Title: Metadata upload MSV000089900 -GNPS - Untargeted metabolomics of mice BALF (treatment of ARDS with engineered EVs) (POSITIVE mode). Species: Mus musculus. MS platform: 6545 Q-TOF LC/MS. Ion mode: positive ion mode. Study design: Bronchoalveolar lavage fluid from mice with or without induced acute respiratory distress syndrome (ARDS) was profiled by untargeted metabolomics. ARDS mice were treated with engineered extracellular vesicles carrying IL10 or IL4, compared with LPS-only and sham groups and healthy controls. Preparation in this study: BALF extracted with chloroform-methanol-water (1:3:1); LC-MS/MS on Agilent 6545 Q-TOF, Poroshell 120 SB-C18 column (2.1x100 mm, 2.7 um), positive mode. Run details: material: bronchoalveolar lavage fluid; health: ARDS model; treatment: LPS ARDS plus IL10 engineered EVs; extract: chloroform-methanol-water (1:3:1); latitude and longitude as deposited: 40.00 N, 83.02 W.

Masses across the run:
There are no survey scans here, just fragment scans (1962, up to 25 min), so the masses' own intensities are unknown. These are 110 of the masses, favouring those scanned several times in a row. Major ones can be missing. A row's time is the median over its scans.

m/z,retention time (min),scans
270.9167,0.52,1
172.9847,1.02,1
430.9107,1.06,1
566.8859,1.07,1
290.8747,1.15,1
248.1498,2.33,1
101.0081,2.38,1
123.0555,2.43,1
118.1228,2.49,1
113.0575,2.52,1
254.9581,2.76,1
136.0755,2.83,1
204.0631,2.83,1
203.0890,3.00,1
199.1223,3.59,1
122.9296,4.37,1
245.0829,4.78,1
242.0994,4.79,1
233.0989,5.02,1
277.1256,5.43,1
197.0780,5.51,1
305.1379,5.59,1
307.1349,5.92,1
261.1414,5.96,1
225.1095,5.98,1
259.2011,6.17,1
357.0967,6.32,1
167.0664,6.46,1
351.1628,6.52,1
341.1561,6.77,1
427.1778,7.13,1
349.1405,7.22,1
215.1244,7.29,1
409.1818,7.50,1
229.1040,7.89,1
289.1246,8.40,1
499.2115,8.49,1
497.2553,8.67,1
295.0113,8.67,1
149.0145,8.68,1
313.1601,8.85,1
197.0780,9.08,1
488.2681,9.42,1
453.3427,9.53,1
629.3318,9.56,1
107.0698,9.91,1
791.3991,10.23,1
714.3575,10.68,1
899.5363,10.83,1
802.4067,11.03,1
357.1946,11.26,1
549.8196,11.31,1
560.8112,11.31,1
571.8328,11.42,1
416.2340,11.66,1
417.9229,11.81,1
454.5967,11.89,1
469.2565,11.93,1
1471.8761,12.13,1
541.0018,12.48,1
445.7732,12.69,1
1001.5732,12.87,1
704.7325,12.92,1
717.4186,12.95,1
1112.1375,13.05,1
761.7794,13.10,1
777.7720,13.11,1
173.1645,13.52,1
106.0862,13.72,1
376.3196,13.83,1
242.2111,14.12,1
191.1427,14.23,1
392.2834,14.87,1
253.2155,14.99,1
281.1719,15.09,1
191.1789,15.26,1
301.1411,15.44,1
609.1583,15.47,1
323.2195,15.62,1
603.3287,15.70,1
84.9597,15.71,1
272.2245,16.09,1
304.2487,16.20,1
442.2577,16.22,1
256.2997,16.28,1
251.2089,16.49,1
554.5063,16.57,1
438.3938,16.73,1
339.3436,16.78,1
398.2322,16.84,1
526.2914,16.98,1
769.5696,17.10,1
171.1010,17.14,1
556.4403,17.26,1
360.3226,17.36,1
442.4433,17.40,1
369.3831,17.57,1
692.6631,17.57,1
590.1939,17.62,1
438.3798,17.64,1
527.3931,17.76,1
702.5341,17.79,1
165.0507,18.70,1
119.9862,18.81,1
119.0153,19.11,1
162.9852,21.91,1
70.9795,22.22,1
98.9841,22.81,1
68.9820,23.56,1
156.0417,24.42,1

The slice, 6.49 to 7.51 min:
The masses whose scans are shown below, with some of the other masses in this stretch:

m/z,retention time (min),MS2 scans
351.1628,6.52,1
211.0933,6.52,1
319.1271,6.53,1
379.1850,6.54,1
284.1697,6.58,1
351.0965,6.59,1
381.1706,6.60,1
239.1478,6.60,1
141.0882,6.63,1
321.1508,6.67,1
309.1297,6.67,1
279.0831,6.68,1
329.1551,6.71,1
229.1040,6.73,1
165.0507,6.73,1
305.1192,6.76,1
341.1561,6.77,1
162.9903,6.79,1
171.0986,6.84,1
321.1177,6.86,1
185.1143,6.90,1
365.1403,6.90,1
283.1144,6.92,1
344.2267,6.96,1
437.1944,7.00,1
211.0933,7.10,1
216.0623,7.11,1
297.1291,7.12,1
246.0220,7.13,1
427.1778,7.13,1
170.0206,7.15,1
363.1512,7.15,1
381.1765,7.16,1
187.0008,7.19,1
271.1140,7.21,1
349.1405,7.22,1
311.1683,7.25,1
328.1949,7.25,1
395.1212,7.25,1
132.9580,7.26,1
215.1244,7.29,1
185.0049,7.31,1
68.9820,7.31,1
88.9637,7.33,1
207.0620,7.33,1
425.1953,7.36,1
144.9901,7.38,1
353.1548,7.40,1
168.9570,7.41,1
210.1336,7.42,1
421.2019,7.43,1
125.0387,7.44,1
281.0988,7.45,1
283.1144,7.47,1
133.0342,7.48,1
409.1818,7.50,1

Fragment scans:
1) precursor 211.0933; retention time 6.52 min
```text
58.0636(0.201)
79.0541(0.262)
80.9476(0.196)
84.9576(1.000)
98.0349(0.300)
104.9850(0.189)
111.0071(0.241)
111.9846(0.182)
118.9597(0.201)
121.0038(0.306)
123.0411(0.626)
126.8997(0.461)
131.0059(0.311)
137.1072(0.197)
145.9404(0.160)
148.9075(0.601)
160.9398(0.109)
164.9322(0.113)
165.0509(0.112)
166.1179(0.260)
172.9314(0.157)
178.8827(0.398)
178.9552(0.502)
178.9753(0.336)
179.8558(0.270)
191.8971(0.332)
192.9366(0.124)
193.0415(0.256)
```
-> Losses from the precursor: C2H6O to 165.0509.

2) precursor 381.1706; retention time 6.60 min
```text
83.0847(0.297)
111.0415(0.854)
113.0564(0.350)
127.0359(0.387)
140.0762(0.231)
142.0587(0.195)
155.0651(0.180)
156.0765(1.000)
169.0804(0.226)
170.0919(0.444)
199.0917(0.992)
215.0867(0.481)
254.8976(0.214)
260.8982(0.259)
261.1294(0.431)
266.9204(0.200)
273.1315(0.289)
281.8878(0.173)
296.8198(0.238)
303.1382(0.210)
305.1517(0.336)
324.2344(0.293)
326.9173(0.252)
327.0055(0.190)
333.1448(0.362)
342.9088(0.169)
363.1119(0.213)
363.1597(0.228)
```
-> Losses from the precursor: H2O to 363.1597.

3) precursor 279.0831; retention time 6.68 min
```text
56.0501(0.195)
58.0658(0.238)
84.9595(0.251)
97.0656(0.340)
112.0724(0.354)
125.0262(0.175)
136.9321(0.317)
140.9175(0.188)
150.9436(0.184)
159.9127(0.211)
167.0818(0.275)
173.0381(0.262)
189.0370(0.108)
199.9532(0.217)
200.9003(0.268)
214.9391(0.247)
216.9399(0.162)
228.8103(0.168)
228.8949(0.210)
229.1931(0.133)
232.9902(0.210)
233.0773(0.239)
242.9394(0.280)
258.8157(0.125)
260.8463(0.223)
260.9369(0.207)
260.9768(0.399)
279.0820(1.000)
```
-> Losses from the precursor: CH2O2 to 233.0773.

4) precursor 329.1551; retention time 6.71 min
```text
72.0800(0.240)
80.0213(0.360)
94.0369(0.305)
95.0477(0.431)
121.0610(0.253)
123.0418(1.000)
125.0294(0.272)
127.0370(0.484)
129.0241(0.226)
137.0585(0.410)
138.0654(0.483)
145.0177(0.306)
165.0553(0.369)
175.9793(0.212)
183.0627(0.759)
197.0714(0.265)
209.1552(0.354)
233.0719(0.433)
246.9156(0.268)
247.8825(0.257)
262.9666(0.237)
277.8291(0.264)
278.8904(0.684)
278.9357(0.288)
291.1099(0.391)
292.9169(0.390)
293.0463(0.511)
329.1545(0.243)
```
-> No confident match or formula.

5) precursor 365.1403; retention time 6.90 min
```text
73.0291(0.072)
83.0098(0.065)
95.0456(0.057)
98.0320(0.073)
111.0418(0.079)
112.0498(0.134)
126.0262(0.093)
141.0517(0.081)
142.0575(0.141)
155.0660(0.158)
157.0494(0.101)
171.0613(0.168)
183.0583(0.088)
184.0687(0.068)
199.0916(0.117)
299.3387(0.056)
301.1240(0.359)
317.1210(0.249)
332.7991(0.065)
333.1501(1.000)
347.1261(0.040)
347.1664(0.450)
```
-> Losses from the precursor: CH2O2 + H2O to 301.1240.

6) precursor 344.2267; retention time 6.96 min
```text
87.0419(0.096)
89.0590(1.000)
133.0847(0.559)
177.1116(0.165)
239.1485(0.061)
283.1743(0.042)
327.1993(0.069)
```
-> C14H30O8, seen as [M+NH4]+; assigned to heptaethylene glycol, OCCOCCOCCOCCOCCOCCOCCO. Estimated probability 0.93. Class: Organooxygen compounds.
Fragment ions: 89.0590 C4H9O2+ (piece *CCOCCO); 133.0847 C6H13O3+ (piece *CCOCCOCCO); 177.1116 C8H17O4+ (piece *CCOCCOCCOCCO); 239.1485 C10H23O6+ (piece *OCCOCCOCCOCCOCCO); 283.1743 C12H27O7+ (piece *OCCOCCOCCOCCOCCOCCO); 327.1993 C14H31O8+ (NH3 lost)
Possible structures for C14H30O8 [M+NH4]+ (probability): 0.93 heptaethylene glycol, OCCOCCOCCOCCOCCOCCOCCO; 0.07 something else

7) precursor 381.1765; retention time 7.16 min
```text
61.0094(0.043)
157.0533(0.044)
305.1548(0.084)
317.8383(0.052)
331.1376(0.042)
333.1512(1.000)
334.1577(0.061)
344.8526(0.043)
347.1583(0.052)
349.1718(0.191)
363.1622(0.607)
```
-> C23H23F2N2O+ fits the precursor's mass; [M+H]+ of C23H22F2N2O. Structure not assigned.
Fragment ions: 61.0094 C2H2FO+; 334.1577 C22H21FNO+ (CH2FN lost); 349.1718 C22H22FN2O+ (CHF lost); 363.1622 C23H21F2N2+ (H2O lost)

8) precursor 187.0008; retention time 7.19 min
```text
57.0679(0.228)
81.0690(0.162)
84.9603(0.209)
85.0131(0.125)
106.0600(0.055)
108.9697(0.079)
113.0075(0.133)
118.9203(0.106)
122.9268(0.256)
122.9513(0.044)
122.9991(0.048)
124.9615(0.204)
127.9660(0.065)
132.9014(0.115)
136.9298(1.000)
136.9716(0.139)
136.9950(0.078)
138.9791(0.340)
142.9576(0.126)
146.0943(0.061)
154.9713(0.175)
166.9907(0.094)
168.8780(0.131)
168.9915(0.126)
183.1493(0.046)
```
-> Likely inorganic or metal-containing ion. A better scan would help confirm this. Estimated probability 0.78.

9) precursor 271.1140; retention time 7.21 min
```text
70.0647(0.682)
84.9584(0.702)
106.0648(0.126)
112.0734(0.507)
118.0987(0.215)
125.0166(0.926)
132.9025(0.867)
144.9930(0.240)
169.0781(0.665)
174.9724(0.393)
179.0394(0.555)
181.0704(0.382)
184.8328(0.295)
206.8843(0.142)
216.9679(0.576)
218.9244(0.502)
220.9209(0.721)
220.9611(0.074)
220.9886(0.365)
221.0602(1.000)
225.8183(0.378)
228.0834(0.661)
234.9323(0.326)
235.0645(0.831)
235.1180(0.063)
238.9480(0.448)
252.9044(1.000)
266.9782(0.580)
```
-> Not annotated.

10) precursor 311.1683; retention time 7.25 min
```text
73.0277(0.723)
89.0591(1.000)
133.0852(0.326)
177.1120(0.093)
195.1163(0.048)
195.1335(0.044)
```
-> Likely O=COCCOCCOCCOCCOCCOCCO (C13H26O8, [M+H]+). Estimated probability 0.70.
Fragment ions: 73.0277 C3H5O2+; 89.0591 C4H9O2+ (piece *CCOCCO); 133.0852 C6H13O3+ (piece *CCOCCOCCO); 177.1120 C8H17O4+ (piece *CCOCCOCCOCCO)
Possible structures for C13H26O8 [M+H]+ (probability): 0.70 O=COCCOCCOCCOCCOCCOCCO; 0.03 O=C(O)CCOCCOCCOCCOCCOCCO; 0.27 something else

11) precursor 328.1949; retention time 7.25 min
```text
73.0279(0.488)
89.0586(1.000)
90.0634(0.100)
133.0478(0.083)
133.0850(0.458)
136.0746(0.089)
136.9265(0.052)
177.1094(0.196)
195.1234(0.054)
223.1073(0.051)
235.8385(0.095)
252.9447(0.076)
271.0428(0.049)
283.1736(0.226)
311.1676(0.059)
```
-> Comes out with scan 10, and the two masses fit one molecule, C13H26O8, as [M+H]+ there and [M+NH4]+ here. Likely O=COCCOCCOCCOCCOCCOCCO (C13H26O8, [M+NH4]+). Estimated probability 0.73. Class: Carboxylic acids and derivatives.
Fragment ions: 73.0279 C3H5O2+; 89.0586 C4H9O2+ (piece *CCOCCO); 133.0478 C5H9O4+ (piece *OCCOCCOC=O); 133.0850 C6H13O3+ (piece *CCOCCOCCO); 195.1234 C8H19O5+; 283.1736 C12H27O7+ (CH3NO lost); 311.1676 C13H27O8+ (NH3 lost)
Possible structures for C13H26O8 [M+NH4]+ (probability): 0.73 O=COCCOCCOCCOCCOCCOCCO; 0.27 something else

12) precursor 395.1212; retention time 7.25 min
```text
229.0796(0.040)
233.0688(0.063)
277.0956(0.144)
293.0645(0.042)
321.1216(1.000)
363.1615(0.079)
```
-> Losses from the precursor: C2H2O3 to 321.1216. Ranked ion formulas (unconfirmed): C19H18F3N2O4+ 0.37.

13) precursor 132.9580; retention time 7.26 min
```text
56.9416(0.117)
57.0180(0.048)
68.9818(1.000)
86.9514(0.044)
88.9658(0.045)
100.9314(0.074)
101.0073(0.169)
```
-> Likely inorganic or metal-containing ion. Estimated probability 0.80.

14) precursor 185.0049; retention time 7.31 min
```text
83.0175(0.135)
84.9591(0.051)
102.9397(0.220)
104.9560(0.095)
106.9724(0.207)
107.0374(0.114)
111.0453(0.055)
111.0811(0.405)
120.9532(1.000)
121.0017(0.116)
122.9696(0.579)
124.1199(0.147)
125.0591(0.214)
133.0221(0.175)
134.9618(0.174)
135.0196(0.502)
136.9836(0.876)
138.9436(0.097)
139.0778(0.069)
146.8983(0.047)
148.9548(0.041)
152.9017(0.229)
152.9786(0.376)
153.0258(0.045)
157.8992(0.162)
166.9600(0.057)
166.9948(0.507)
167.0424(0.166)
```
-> Likely inorganic or metal-containing ion. A better scan would help confirm this. Estimated probability 0.78.

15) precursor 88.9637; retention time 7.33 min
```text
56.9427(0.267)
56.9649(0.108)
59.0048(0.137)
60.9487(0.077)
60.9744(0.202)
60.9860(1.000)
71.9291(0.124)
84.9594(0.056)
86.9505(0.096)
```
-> Likely inorganic or metal-containing ion. Estimated probability 0.80.

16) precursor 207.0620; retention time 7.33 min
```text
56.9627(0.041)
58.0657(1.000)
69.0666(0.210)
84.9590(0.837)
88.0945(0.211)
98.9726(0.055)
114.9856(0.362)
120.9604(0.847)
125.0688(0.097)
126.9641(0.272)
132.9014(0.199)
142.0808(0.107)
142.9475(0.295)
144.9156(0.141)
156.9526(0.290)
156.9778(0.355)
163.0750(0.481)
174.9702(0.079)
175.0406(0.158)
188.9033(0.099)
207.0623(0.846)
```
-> Ion formula probably C9H12NaO4+. This spectrum alone may not be enough to confirm it. Much of the strong signal is not assigned to this ion.

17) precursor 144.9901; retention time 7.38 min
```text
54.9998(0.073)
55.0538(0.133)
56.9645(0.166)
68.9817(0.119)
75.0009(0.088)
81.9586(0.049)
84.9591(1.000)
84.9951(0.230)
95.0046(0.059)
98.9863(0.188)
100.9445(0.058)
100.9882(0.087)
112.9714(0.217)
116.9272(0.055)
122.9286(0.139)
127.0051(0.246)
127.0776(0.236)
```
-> Likely inorganic or metal-containing ion. A better scan would help confirm this. Estimated probability 0.78.

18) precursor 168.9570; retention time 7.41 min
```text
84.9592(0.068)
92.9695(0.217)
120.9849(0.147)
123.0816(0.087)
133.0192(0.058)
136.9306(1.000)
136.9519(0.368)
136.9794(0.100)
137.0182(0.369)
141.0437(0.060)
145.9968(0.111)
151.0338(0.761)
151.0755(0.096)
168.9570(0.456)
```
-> Likely inorganic or metal-containing ion. A better scan would help confirm this. Estimated probability 0.78.

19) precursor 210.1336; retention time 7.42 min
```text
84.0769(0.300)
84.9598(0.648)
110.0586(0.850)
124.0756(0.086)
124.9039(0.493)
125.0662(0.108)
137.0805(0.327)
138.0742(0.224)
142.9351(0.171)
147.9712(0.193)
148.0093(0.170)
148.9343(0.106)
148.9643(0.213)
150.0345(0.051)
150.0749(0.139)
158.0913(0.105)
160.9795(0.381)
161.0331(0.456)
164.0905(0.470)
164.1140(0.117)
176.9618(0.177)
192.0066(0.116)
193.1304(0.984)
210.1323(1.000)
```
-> [M+H]+ of C9H15N5O; best candidate, uncertain: minoxidil, N=c1nc(N2CCCCC2)cc(N)n1O. Much of the strong signal is not assigned to this ion.

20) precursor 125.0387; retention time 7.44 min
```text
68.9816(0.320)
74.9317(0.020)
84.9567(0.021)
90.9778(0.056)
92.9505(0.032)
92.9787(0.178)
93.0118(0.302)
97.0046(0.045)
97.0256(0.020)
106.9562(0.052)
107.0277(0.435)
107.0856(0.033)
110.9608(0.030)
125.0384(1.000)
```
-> Likely aluminium adduct ion: AlC2H10O4+. Estimated probability 0.79.

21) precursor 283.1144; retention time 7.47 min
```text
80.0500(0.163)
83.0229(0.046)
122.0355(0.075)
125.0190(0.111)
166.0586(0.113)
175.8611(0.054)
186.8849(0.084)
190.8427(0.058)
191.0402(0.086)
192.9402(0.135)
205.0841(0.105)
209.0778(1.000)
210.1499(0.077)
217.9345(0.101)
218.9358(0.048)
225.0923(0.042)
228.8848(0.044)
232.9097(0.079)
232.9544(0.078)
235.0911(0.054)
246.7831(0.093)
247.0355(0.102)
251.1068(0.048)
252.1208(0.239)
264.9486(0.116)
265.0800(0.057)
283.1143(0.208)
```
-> Ion formula probably C12H20NaO6+. Estimated probability 0.68.
Fragment ions: 125.0190 C4H6NaO3+; 209.0778 C9H14NaO4+ (C3H6O2 lost); 235.0911 C11H16NaO4+ (CH4O2 lost); 283.1143 C12H20NaO6+ precursor
Possible structures for C12H20O6 [M+Na]+ (probability): 0.47 1,2,3-tripropanoylglycerol, CCC(=O)OCC(COC(=O)CC)OC(=O)CC; 0.53 something else

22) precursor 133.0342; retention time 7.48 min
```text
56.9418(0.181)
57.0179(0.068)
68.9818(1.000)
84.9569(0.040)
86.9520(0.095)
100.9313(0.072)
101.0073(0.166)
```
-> Likely magnesium adduct ion: MgC3H9O4+. Estimated probability 0.74.

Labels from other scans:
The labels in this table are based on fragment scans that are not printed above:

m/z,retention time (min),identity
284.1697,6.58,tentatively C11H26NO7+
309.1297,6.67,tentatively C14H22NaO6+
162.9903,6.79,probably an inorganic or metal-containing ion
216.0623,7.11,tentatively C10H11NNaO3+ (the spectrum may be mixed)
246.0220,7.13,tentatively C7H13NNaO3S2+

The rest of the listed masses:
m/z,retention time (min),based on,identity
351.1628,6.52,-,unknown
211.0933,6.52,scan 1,unknown
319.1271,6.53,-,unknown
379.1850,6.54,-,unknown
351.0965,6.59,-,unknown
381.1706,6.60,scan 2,unknown
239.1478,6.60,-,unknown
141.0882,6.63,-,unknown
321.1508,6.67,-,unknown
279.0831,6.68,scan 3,unknown
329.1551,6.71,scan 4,unknown
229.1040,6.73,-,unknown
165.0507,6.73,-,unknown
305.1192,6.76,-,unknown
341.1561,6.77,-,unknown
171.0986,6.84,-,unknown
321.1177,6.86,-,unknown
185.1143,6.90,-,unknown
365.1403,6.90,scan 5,unknown
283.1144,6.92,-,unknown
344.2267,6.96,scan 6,"heptaethylene glycol, C14H30O8 [M+NH4]+, usually a lab contaminant"
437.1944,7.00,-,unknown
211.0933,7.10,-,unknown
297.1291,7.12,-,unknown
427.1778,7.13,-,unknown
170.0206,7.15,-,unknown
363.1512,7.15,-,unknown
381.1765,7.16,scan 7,probably C23H22F2N2O [M+H]+
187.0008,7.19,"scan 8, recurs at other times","probably an inorganic or metal-containing ion (perhaps background, or a peak's tail)"
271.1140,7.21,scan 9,unknown
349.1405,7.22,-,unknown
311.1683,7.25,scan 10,"likely O=COCCOCCOCCOCCOCCOCCO, C13H26O8 [M+H]+, usually a lab contaminant"
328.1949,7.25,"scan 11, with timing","probably [M+NH4]+ of the molecule that gives 311.1683 (likely O=COCCOCCOCCOCCOCCOCCO), usually a lab contaminant"
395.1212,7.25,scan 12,unknown
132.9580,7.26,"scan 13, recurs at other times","probably an inorganic or metal-containing ion (perhaps background, or a peak's tail)"
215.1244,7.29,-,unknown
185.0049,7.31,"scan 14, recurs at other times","probably an inorganic or metal-containing ion (perhaps background, or a peak's tail)"
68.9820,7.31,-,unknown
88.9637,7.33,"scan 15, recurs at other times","probably an inorganic or metal-containing ion (perhaps background, or a peak's tail)"
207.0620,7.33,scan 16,tentatively C9H12NaO4+ (the spectrum may be mixed)
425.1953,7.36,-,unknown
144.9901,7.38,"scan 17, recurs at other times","probably an inorganic or metal-containing ion (perhaps background, or a peak's tail)"
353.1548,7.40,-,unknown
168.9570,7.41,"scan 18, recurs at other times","probably an inorganic or metal-containing ion (perhaps background, or a peak's tail)"
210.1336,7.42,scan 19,"tentatively minoxidil, C9H15N5O [M+H]+ (the spectrum may be mixed)"
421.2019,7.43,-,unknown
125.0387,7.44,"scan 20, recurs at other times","probably an aluminium adduct ion (perhaps background, or a peak's tail)"
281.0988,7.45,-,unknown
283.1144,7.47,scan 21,tentatively C12H20NaO6+
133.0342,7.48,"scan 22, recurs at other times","probably a magnesium adduct ion (perhaps background, or a peak's tail)"
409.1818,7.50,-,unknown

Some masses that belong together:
- At 7.25 min, 2 masses probably come from one molecule, likely O=COCCOCCOCCOCCOCCOCCO (C13H26O8), usually a lab contaminant: 311.1683 [M+H]+ and 328.1949 [M+NH4]+.